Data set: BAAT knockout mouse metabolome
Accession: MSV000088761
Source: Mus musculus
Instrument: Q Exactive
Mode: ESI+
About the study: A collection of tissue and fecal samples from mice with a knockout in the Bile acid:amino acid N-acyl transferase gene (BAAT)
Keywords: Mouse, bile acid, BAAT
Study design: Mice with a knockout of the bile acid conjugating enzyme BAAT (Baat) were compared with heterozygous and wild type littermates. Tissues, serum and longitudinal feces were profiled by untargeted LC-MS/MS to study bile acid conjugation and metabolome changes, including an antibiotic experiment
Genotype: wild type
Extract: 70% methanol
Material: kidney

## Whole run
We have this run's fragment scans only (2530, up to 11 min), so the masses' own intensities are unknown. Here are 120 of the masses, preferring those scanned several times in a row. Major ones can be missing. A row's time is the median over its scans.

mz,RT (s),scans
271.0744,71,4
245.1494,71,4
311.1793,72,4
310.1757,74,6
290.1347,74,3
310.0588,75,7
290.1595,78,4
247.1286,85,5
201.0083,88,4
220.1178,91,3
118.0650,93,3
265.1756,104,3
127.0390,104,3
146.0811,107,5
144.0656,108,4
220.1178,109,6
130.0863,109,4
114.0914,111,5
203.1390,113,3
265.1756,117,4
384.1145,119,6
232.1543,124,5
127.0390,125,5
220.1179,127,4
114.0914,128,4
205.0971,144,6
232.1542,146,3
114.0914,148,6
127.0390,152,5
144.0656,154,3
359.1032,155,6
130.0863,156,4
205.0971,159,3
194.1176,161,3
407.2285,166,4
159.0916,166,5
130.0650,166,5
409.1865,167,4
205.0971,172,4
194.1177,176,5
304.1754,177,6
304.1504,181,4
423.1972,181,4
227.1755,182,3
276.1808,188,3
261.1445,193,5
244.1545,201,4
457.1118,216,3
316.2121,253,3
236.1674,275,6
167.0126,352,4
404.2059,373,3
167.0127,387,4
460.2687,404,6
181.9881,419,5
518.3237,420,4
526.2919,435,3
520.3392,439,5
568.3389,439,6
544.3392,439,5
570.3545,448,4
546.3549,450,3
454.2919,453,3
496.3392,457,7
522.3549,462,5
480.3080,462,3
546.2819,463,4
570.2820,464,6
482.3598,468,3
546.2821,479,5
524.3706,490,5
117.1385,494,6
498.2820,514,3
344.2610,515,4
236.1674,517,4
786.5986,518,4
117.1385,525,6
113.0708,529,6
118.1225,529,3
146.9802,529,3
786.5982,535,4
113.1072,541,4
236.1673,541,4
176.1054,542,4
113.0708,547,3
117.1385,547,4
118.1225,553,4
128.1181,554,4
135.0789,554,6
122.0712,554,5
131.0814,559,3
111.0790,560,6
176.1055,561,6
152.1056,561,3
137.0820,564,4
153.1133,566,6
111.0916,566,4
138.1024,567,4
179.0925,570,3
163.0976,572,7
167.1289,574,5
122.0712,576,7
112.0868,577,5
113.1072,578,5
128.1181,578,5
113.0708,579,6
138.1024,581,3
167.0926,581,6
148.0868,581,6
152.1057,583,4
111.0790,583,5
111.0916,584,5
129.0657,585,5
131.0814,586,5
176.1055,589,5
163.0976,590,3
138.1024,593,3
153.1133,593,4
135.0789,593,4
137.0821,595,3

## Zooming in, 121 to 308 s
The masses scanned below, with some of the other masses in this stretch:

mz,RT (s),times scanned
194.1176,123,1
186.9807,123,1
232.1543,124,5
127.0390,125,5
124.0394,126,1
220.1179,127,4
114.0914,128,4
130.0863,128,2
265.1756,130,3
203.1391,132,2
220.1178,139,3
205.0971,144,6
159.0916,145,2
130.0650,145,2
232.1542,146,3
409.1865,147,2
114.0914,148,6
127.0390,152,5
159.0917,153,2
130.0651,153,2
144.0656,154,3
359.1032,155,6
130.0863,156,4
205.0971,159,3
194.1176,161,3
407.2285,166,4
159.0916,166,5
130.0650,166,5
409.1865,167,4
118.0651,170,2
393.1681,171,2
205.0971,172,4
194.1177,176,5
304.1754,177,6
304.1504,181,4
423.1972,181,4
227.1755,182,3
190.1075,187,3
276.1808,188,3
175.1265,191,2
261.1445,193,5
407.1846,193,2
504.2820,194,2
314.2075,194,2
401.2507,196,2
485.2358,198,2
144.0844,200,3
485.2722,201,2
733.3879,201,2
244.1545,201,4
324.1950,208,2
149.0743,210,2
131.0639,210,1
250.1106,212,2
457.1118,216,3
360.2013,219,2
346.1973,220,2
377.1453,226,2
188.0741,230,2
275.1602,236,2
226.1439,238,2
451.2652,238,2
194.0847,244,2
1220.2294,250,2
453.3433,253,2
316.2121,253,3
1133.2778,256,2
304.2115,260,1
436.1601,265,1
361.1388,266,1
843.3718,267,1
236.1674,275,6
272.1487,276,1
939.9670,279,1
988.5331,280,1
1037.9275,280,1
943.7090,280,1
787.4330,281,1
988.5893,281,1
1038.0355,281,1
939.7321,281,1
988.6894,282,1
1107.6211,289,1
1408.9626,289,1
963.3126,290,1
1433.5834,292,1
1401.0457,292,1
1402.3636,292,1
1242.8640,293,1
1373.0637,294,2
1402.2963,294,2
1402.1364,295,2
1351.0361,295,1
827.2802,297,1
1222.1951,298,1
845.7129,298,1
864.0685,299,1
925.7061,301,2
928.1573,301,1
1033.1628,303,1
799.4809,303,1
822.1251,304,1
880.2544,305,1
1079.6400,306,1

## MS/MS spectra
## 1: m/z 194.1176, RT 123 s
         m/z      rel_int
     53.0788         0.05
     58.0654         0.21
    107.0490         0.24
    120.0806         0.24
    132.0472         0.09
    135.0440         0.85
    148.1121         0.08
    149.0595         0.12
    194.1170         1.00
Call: [M]+ of C11H16NO2; best candidate, uncertain: (4-carboxyphenyl)methyl-trimethylazanium, C[N+](C)(C)Cc1ccc(C(=O)O)cc1. Confidence 0.54.
Ranked candidates for C11H16NO2 [M]+: (4-carboxyphenyl)methyl-trimethylazanium, C[N+](C)(C)Cc1ccc(C(=O)O)cc1 (0.54); (3-carboxyphenyl)methyl-trimethylazanium, C[N+](C)(C)Cc1cccc(C(=O)O)c1 (0.06); something else (0.40)
Annotated peaks: 194.1170 C11H16NO2+ precursor; 149.0595 C9H9O2+; 148.1121 C10H14N+; 135.0440 C8H7O2+; 120.0806 C8H10N+; 107.0490 C7H7O+; 58.0654 C3H8N+

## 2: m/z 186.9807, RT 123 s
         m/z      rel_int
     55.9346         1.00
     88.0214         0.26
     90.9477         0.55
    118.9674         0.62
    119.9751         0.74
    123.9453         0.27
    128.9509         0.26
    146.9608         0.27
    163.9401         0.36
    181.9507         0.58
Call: Likely inorganic or metal-containing ion. Confidence 0.80.

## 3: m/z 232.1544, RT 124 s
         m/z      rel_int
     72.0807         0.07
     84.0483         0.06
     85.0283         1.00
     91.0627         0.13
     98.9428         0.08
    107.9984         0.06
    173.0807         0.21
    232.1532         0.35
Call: Best ion formula, uncertain: C11H22NO4+. Confidence 0.86.
Annotated peaks: 232.1532 C11H22NO4+ precursor; 173.0807 C8H13O4+; 85.0283 C4H5O2+; 72.0807 C4H10N+

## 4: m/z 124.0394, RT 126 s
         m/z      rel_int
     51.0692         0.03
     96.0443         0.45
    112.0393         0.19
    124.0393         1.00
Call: Ion C6H6NO2+, likely [M+H]+ of C6H5NO2; structure open. Confidence 0.79.
Annotated peaks: 124.0393 C6H6NO2+ precursor; 96.0443 C5H6NO+

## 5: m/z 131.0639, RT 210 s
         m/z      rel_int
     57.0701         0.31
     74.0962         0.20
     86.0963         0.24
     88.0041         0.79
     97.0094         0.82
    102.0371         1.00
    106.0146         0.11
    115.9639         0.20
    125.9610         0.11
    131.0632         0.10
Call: Ion formula C5H11N2S+; adduct and structure open. Another ion of the same compound would help confirm this.

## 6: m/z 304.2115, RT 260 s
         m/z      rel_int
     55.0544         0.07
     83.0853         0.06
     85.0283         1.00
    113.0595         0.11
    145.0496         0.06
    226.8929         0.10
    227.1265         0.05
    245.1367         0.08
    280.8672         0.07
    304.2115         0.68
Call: Best ion formula, uncertain: C15H30NO5+. Confidence 0.86.
Annotated peaks: 304.2115 C15H30NO5+ precursor; 145.0496 C6H9O4+; 113.0595 C6H9O2+; 85.0283 C4H5O2+; 83.0853 C6H11+; 55.0544 C4H7+

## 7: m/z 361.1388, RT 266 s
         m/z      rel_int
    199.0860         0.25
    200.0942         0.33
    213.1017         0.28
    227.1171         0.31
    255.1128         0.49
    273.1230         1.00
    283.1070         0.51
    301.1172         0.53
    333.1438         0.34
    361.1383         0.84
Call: Ion C18H21N2O6+, likely [M+H]+ of C18H20N2O6; structure open. Confidence 0.95.
Ranked candidates for C18H20N2O6 [M+H]+: CC1=C(CCC(=O)O)C(=Cc2[nH]c(C=O)c(C)c2CCC(=O)O)NC1=O (in silico) (0.09); Cc1c(-c2[nH]c(C=O)c(CCC(=O)O)c2C)[nH]c(C=O)c1CCC(=O)O (in silico) (0.03); Cc1c(C=O)[nH]c(-c2[nH]c(C=O)c(C)c2CCC(=O)O)c1CCC(=O)O (in silico) (0.03); something else (0.85)
Annotated peaks: 361.1383 C18H21N2O6+ precursor; 333.1438 C17H21N2O5+; 301.1172 C16H17N2O4+; 283.1070 C16H15N2O3+; 273.1230 C15H17N2O3+; 255.1128 C15H15N2O2+; 227.1171 C14H15N2O+; 213.1017 C13H13N2O+; 200.0942 C12H12N2O+•; 199.0860 C12H11N2O+

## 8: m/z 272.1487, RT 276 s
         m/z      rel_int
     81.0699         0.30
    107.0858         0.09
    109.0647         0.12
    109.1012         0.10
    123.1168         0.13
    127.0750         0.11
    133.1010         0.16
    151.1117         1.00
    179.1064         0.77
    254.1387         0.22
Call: Ion C13H22NO5+, likely [M+H]+ of C13H21NO5; structure open. Confidence 0.84. Likely class: Carboxylic acids and derivatives.
Annotated peaks: 254.1387 C13H20NO4+; 179.1064 C11H15O2+; 151.1117 C10H15O+; 133.1010 C10H13+; 127.0750 C7H11O2+; 123.1168 C9H15+; 109.1012 C8H13+; 109.0647 C7H9O+; 107.0858 C8H11+; 81.0699 C6H9+

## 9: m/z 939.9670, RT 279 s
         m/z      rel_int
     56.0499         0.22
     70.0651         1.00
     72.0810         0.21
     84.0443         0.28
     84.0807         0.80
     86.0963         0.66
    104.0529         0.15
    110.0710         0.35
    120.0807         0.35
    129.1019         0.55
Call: By mass alone: 129.1019 C6H13N2O+, 120.0807 C8H10N+, 110.0710 C5H8N3+, 86.0963 C5H12N+, 84.0807 C5H10N+, 84.0443 C4H6NO+, 72.0810 C4H10N+, 70.0651 C4H8N+, 56.0499 C3H6N+. No confident formula. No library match.

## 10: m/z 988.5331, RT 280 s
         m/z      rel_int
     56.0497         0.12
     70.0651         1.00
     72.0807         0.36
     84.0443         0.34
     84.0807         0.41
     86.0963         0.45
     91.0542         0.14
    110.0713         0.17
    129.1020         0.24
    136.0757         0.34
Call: By mass alone: 136.0757 C8H10NO+, 129.1020 C6H13N2O+, 110.0713 C5H8N3+, 91.0542 C7H7+, 86.0963 C5H12N+, 84.0807 C5H10N+, 84.0443 C4H6NO+, 72.0807 C4H10N+, 70.0651 C4H8N+, 56.0497 C3H6N+. No confident formula. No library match.

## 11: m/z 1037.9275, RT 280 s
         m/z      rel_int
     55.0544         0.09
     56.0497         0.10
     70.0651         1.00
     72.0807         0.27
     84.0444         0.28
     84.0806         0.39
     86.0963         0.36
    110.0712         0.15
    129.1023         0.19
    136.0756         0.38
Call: By mass alone: 136.0756 C8H10NO+, 129.1023 C6H13N2O+, 110.0712 C5H8N3+, 86.0963 C5H12N+, 84.0806 C5H10N+, 84.0444 C4H6NO+, 72.0807 C4H10N+, 70.0651 C4H8N+, 56.0497 C3H6N+, 55.0544 C4H7+. No confident formula. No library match.

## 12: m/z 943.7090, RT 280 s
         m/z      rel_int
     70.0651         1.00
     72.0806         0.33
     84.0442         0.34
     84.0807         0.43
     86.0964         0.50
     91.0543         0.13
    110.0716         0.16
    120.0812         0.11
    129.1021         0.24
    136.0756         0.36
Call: By mass alone: 136.0756 C8H10NO+, 129.1021 C6H13N2O+, 120.0812 C8H10N+, 91.0543 C7H7+, 86.0964 C5H12N+, 84.0807 C5H10N+, 84.0442 C4H6NO+, 72.0806 C4H10N+, 70.0651 C4H8N+. No confident formula. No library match.

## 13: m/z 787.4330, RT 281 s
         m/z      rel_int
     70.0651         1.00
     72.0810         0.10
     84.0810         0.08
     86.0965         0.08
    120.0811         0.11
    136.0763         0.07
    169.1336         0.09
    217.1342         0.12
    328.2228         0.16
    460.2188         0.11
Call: Ion C38H59N8O10+, likely [M+H]+ of C38H58N8O10; structure open. Confidence 0.90. Likely class: Polypeptides.
Annotated peaks: 217.1342 C13H17N2O+; 169.1336 C9H17N2O+; 136.0763 C8H10NO+; 120.0811 C8H10N+; 86.0965 C5H12N+; 84.0810 C5H10N+; 72.0810 C4H10N+; 70.0651 C4H8N+

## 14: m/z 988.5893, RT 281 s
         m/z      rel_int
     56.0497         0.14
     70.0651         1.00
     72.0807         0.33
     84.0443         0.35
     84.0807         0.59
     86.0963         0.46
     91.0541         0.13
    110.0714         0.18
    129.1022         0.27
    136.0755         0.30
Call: By mass alone: 136.0755 C8H10NO+, 129.1022 C6H13N2O+, 110.0714 C5H8N3+, 91.0541 C7H7+, 86.0963 C5H12N+, 84.0807 C5H10N+, 84.0443 C4H6NO+, 72.0807 C4H10N+, 70.0651 C4H8N+, 56.0497 C3H6N+. No confident formula. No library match.

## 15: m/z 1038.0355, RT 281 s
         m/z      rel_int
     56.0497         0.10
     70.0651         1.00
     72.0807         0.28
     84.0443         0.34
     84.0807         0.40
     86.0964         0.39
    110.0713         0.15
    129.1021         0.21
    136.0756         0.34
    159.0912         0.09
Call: By mass alone: 159.0912 C10H11N2+, 136.0756 C8H10NO+, 129.1021 C6H13N2O+, 110.0713 C5H8N3+, 86.0964 C5H12N+, 84.0807 C5H10N+, 84.0443 C4H6NO+, 72.0807 C4H10N+, 70.0651 C4H8N+, 56.0497 C3H6N+. No confident formula. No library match.

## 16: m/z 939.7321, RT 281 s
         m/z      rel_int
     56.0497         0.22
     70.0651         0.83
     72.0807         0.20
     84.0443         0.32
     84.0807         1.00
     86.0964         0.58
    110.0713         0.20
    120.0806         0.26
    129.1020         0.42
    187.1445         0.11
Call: By mass alone: 129.1020 C6H13N2O+, 120.0806 C8H10N+, 110.0713 C5H8N3+, 86.0964 C5H12N+, 84.0807 C5H10N+, 84.0443 C4H6NO+, 72.0807 C4H10N+, 70.0651 C4H8N+, 56.0497 C3H6N+. No confident formula. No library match.

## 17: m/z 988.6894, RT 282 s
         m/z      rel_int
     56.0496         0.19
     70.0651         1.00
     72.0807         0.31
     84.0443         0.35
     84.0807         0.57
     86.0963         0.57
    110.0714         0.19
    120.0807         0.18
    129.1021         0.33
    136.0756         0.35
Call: By mass alone: 136.0756 C8H10NO+, 129.1021 C6H13N2O+, 120.0807 C8H10N+, 110.0714 C5H8N3+, 86.0963 C5H12N+, 84.0807 C5H10N+, 84.0443 C4H6NO+, 72.0807 C4H10N+, 70.0651 C4H8N+, 56.0496 C3H6N+. No confident formula. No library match.

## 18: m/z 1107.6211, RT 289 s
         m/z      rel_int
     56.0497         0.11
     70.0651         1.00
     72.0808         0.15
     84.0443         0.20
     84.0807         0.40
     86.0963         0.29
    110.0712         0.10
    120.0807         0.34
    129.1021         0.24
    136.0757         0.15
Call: By mass alone: 136.0757 C8H10NO+, 129.1021 C6H13N2O+, 120.0807 C8H10N+, 110.0712 C5H8N3+, 86.0963 C5H12N+, 84.0807 C5H10N+, 84.0443 C4H6NO+, 72.0808 C4H10N+, 70.0651 C4H8N+, 56.0497 C3H6N+. No confident formula. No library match.

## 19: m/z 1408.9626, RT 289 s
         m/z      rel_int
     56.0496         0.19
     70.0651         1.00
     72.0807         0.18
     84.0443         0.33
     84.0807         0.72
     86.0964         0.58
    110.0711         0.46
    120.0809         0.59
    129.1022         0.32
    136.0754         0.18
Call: By mass alone: 136.0754 C8H10NO+, 129.1022 C6H13N2O+, 120.0809 C8H10N+, 110.0711 C5H8N3+, 86.0964 C5H12N+, 84.0807 C5H10N+, 84.0443 C4H6NO+, 72.0807 C4H10N+, 70.0651 C4H8N+, 56.0496 C3H6N+. No confident formula. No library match.

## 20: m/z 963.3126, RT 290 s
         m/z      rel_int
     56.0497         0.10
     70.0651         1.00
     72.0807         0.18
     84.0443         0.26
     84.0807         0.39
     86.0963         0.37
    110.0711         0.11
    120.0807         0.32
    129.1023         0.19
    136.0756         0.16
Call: By mass alone: 136.0756 C8H10NO+, 129.1023 C6H13N2O+, 120.0807 C8H10N+, 110.0711 C5H8N3+, 86.0963 C5H12N+, 84.0807 C5H10N+, 84.0443 C4H6NO+, 72.0807 C4H10N+, 70.0651 C4H8N+, 56.0497 C3H6N+. No confident formula. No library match.

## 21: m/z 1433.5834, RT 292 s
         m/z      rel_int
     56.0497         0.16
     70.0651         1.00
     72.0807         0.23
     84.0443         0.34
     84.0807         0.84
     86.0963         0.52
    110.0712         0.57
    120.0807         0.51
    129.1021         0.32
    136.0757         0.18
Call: By mass alone: 136.0757 C8H10NO+, 129.1021 C6H13N2O+, 120.0807 C8H10N+, 110.0712 C5H8N3+, 86.0963 C5H12N+, 84.0807 C5H10N+, 84.0443 C4H6NO+, 72.0807 C4H10N+, 70.0651 C4H8N+, 56.0497 C3H6N+. No confident formula. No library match.

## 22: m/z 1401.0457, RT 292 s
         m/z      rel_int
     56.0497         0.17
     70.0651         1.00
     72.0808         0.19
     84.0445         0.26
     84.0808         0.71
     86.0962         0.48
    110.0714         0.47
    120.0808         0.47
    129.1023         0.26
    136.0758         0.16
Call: By mass alone: 136.0758 C8H10NO+, 129.1023 C6H13N2O+, 120.0808 C8H10N+, 110.0714 C5H8N3+, 86.0962 C5H12N+, 84.0808 C5H10N+, 84.0445 C4H6NO+, 72.0808 C4H10N+, 70.0651 C4H8N+, 56.0497 C3H6N+. No confident formula. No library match.

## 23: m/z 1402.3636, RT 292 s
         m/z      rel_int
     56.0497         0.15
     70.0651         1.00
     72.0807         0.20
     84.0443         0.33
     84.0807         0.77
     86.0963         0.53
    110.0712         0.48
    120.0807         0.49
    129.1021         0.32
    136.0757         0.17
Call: By mass alone: 136.0757 C8H10NO+, 129.1021 C6H13N2O+, 120.0807 C8H10N+, 110.0712 C5H8N3+, 86.0963 C5H12N+, 84.0807 C5H10N+, 84.0443 C4H6NO+, 72.0807 C4H10N+, 70.0651 C4H8N+, 56.0497 C3H6N+. No confident formula. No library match.

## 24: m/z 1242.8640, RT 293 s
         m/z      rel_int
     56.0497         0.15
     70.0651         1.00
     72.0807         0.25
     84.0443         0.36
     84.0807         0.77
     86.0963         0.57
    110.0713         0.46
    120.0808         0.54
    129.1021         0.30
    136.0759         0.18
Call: By mass alone: 136.0759 C8H10NO+, 129.1021 C6H13N2O+, 120.0808 C8H10N+, 110.0713 C5H8N3+, 86.0963 C5H12N+, 84.0807 C5H10N+, 84.0443 C4H6NO+, 72.0807 C4H10N+, 70.0651 C4H8N+, 56.0497 C3H6N+. No confident formula. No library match.

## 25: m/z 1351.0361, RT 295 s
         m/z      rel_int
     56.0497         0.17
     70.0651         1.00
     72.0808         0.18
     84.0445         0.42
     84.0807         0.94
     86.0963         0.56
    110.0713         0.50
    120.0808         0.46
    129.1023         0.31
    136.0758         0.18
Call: By mass alone: 136.0758 C8H10NO+, 129.1023 C6H13N2O+, 120.0808 C8H10N+, 110.0713 C5H8N3+, 86.0963 C5H12N+, 84.0807 C5H10N+, 84.0445 C4H6NO+, 72.0808 C4H10N+, 70.0651 C4H8N+, 56.0497 C3H6N+. No confident formula. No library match.

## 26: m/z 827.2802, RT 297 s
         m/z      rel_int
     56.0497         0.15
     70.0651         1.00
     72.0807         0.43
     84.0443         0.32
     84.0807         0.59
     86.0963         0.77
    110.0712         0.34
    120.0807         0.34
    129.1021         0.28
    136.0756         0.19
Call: By mass alone: 136.0756 C8H10NO+, 129.1021 C6H13N2O+, 120.0807 C8H10N+, 110.0712 C5H8N3+, 86.0963 C5H12N+, 84.0807 C5H10N+, 84.0443 C4H6NO+, 72.0807 C4H10N+, 70.0651 C4H8N+, 56.0497 C3H6N+. No confident formula. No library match.

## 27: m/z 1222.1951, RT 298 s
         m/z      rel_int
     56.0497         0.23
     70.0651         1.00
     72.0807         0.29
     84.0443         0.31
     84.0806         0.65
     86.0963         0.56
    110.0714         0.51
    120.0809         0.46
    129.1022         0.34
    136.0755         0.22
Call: By mass alone: 136.0755 C8H10NO+, 129.1022 C6H13N2O+, 120.0809 C8H10N+, 110.0714 C5H8N3+, 86.0963 C5H12N+, 84.0806 C5H10N+, 84.0443 C4H6NO+, 72.0807 C4H10N+, 70.0651 C4H8N+, 56.0497 C3H6N+. No confident formula. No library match.

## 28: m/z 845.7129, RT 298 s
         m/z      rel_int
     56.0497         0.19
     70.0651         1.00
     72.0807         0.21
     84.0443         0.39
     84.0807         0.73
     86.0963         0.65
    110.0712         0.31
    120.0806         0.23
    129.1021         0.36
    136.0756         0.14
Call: By mass alone: 136.0756 C8H10NO+, 129.1021 C6H13N2O+, 120.0806 C8H10N+, 110.0712 C5H8N3+, 86.0963 C5H12N+, 84.0807 C5H10N+, 84.0443 C4H6NO+, 72.0807 C4H10N+, 70.0651 C4H8N+, 56.0497 C3H6N+. No confident formula. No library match.

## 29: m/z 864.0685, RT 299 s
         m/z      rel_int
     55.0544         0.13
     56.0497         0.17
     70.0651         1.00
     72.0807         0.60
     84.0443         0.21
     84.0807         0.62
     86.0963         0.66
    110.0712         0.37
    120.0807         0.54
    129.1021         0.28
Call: By mass alone: 129.1021 C6H13N2O+, 120.0807 C8H10N+, 110.0712 C5H8N3+, 86.0963 C5H12N+, 84.0807 C5H10N+, 84.0443 C4H6NO+, 72.0807 C4H10N+, 70.0651 C4H8N+, 56.0497 C3H6N+, 55.0544 C4H7+. No confident formula. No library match.

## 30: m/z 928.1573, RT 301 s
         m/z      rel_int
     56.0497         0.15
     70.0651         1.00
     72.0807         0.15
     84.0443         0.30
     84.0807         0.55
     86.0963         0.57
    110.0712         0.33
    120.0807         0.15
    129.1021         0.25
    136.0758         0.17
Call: By mass alone: 136.0758 C8H10NO+, 129.1021 C6H13N2O+, 120.0807 C8H10N+, 110.0712 C5H8N3+, 86.0963 C5H12N+, 84.0807 C5H10N+, 84.0443 C4H6NO+, 72.0807 C4H10N+, 70.0651 C4H8N+, 56.0497 C3H6N+. No confident formula. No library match.

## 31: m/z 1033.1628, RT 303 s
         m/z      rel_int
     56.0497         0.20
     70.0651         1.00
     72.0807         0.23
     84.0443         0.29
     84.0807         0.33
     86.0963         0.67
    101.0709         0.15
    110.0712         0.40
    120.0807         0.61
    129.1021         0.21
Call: By mass alone: 129.1021 C6H13N2O+, 120.0807 C8H10N+, 110.0712 C5H8N3+, 101.0709 C4H9N2O+, 86.0963 C5H12N+, 84.0807 C5H10N+, 84.0443 C4H6NO+, 72.0807 C4H10N+, 70.0651 C4H8N+, 56.0497 C3H6N+. No confident formula. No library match.

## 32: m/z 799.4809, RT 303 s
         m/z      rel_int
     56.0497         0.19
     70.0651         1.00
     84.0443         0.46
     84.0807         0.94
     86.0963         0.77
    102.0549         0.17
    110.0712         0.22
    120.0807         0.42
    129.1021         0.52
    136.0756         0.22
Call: By mass alone: 136.0756 C8H10NO+, 129.1021 C6H13N2O+, 120.0807 C8H10N+, 110.0712 C5H8N3+, 102.0549 C4H8NO2+, 86.0963 C5H12N+, 84.0807 C5H10N+, 84.0443 C4H6NO+, 70.0651 C4H8N+, 56.0497 C3H6N+. No confident formula. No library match.

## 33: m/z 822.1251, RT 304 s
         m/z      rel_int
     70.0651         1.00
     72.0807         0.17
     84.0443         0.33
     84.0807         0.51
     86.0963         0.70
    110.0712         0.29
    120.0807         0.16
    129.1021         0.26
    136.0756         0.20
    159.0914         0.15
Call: By mass alone: 159.0914 C10H11N2+, 136.0756 C8H10NO+, 129.1021 C6H13N2O+, 120.0807 C8H10N+, 110.0712 C5H8N3+, 86.0963 C5H12N+, 84.0807 C5H10N+, 84.0443 C4H6NO+, 72.0807 C4H10N+, 70.0651 C4H8N+. No confident formula. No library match.

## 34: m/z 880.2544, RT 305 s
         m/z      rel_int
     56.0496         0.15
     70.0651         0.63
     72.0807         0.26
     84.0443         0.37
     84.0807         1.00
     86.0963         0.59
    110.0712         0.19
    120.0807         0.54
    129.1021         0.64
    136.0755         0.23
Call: By mass alone: 136.0755 C8H10NO+, 129.1021 C6H13N2O+, 120.0807 C8H10N+, 110.0712 C5H8N3+, 86.0963 C5H12N+, 84.0807 C5H10N+, 84.0443 C4H6NO+, 72.0807 C4H10N+, 70.0651 C4H8N+, 56.0496 C3H6N+. No confident formula. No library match.

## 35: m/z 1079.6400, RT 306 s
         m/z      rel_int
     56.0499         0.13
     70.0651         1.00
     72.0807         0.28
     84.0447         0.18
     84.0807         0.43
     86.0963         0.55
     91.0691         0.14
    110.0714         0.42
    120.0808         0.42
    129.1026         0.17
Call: By mass alone: 129.1026 C6H13N2O+, 120.0808 C8H10N+, 110.0714 C5H8N3+, 86.0963 C5H12N+, 84.0807 C5H10N+, 84.0447 C4H6NO+, 72.0807 C4H10N+, 70.0651 C4H8N+, 56.0499 C3H6N+. No confident formula. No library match.

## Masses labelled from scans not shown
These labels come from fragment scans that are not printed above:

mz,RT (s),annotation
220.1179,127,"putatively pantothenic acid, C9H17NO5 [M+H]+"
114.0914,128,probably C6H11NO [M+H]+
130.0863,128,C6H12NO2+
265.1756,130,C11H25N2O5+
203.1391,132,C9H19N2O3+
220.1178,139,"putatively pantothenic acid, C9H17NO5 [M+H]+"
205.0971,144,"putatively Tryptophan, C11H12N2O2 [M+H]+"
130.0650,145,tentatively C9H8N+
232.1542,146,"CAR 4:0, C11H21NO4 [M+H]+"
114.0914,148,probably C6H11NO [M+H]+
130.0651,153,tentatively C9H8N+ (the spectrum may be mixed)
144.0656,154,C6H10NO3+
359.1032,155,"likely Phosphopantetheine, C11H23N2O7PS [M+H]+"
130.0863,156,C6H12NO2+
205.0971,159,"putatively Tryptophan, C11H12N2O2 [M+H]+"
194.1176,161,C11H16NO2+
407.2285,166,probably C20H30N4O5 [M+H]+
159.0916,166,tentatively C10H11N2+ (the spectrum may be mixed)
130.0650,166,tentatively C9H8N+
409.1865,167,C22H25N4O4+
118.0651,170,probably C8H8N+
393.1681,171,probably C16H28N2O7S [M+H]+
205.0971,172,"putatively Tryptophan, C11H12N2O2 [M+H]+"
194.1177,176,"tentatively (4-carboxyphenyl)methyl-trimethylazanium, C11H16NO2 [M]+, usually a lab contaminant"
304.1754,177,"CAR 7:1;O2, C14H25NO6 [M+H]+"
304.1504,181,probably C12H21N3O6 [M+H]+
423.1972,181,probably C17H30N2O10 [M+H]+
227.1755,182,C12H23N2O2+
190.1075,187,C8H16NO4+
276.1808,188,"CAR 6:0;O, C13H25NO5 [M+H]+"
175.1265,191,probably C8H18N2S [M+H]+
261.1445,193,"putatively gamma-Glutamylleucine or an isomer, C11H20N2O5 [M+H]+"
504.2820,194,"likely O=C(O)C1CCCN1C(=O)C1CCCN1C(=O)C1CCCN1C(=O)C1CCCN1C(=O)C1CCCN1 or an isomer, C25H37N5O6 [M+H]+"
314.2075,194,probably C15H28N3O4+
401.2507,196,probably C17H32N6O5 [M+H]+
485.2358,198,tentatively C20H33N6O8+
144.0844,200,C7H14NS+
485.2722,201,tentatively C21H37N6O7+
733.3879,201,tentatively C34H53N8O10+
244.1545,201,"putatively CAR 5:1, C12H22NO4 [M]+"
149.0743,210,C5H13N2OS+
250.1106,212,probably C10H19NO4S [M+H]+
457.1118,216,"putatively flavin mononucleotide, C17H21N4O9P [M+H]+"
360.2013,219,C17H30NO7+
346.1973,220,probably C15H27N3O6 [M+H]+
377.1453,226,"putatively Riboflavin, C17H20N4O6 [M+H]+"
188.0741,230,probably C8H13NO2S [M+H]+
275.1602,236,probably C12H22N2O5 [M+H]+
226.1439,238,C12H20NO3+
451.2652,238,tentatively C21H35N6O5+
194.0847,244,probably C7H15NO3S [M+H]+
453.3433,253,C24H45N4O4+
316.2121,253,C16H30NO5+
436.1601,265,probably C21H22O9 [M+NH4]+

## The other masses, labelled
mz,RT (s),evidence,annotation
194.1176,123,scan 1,"tentatively (4-carboxyphenyl)methyl-trimethylazanium, C11H16NO2 [M]+, usually a lab contaminant"
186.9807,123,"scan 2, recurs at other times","probably an inorganic or metal-containing ion (perhaps background, or a peak's tail)"
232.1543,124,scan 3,tentatively C11H22NO4+
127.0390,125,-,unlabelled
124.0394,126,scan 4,probably C6H5NO2 [M+H]+
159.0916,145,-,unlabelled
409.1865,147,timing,probably [2M+H]+ of the molecule that gives 205.0971 (putatively Tryptophan)
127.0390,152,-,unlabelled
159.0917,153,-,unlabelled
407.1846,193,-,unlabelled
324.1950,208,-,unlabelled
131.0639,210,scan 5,probably C5H11N2S+
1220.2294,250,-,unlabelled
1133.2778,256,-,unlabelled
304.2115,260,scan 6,tentatively C15H30NO5+
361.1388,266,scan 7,probably C18H20N2O6 [M+H]+
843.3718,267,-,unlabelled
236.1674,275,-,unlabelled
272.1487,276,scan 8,probably C13H21NO5 [M+H]+
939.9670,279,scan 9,unlabelled
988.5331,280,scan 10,unlabelled
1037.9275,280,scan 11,unlabelled
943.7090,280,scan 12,unlabelled
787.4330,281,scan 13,probably C38H58N8O10 [M+H]+
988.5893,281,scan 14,unlabelled
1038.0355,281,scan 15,unlabelled
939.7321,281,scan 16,unlabelled
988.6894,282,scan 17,unlabelled
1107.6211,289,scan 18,unlabelled
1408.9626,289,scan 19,unlabelled
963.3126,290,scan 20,unlabelled
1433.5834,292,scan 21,unlabelled
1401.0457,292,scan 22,unlabelled
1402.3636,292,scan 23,unlabelled
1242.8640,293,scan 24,unlabelled
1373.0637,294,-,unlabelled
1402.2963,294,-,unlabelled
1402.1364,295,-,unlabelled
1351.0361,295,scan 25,unlabelled
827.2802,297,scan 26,unlabelled
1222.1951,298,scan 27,unlabelled
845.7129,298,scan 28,unlabelled
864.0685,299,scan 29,unlabelled
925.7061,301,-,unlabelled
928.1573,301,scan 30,unlabelled
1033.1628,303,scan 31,unlabelled
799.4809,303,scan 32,unlabelled
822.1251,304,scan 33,unlabelled
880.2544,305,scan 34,unlabelled
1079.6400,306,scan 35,unlabelled

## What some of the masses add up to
- At 144 s, 2 masses probably come from one molecule, putatively Tryptophan (C11H12N2O2): 205.0971 [M+H]+ and 409.1865 [2M+H]+.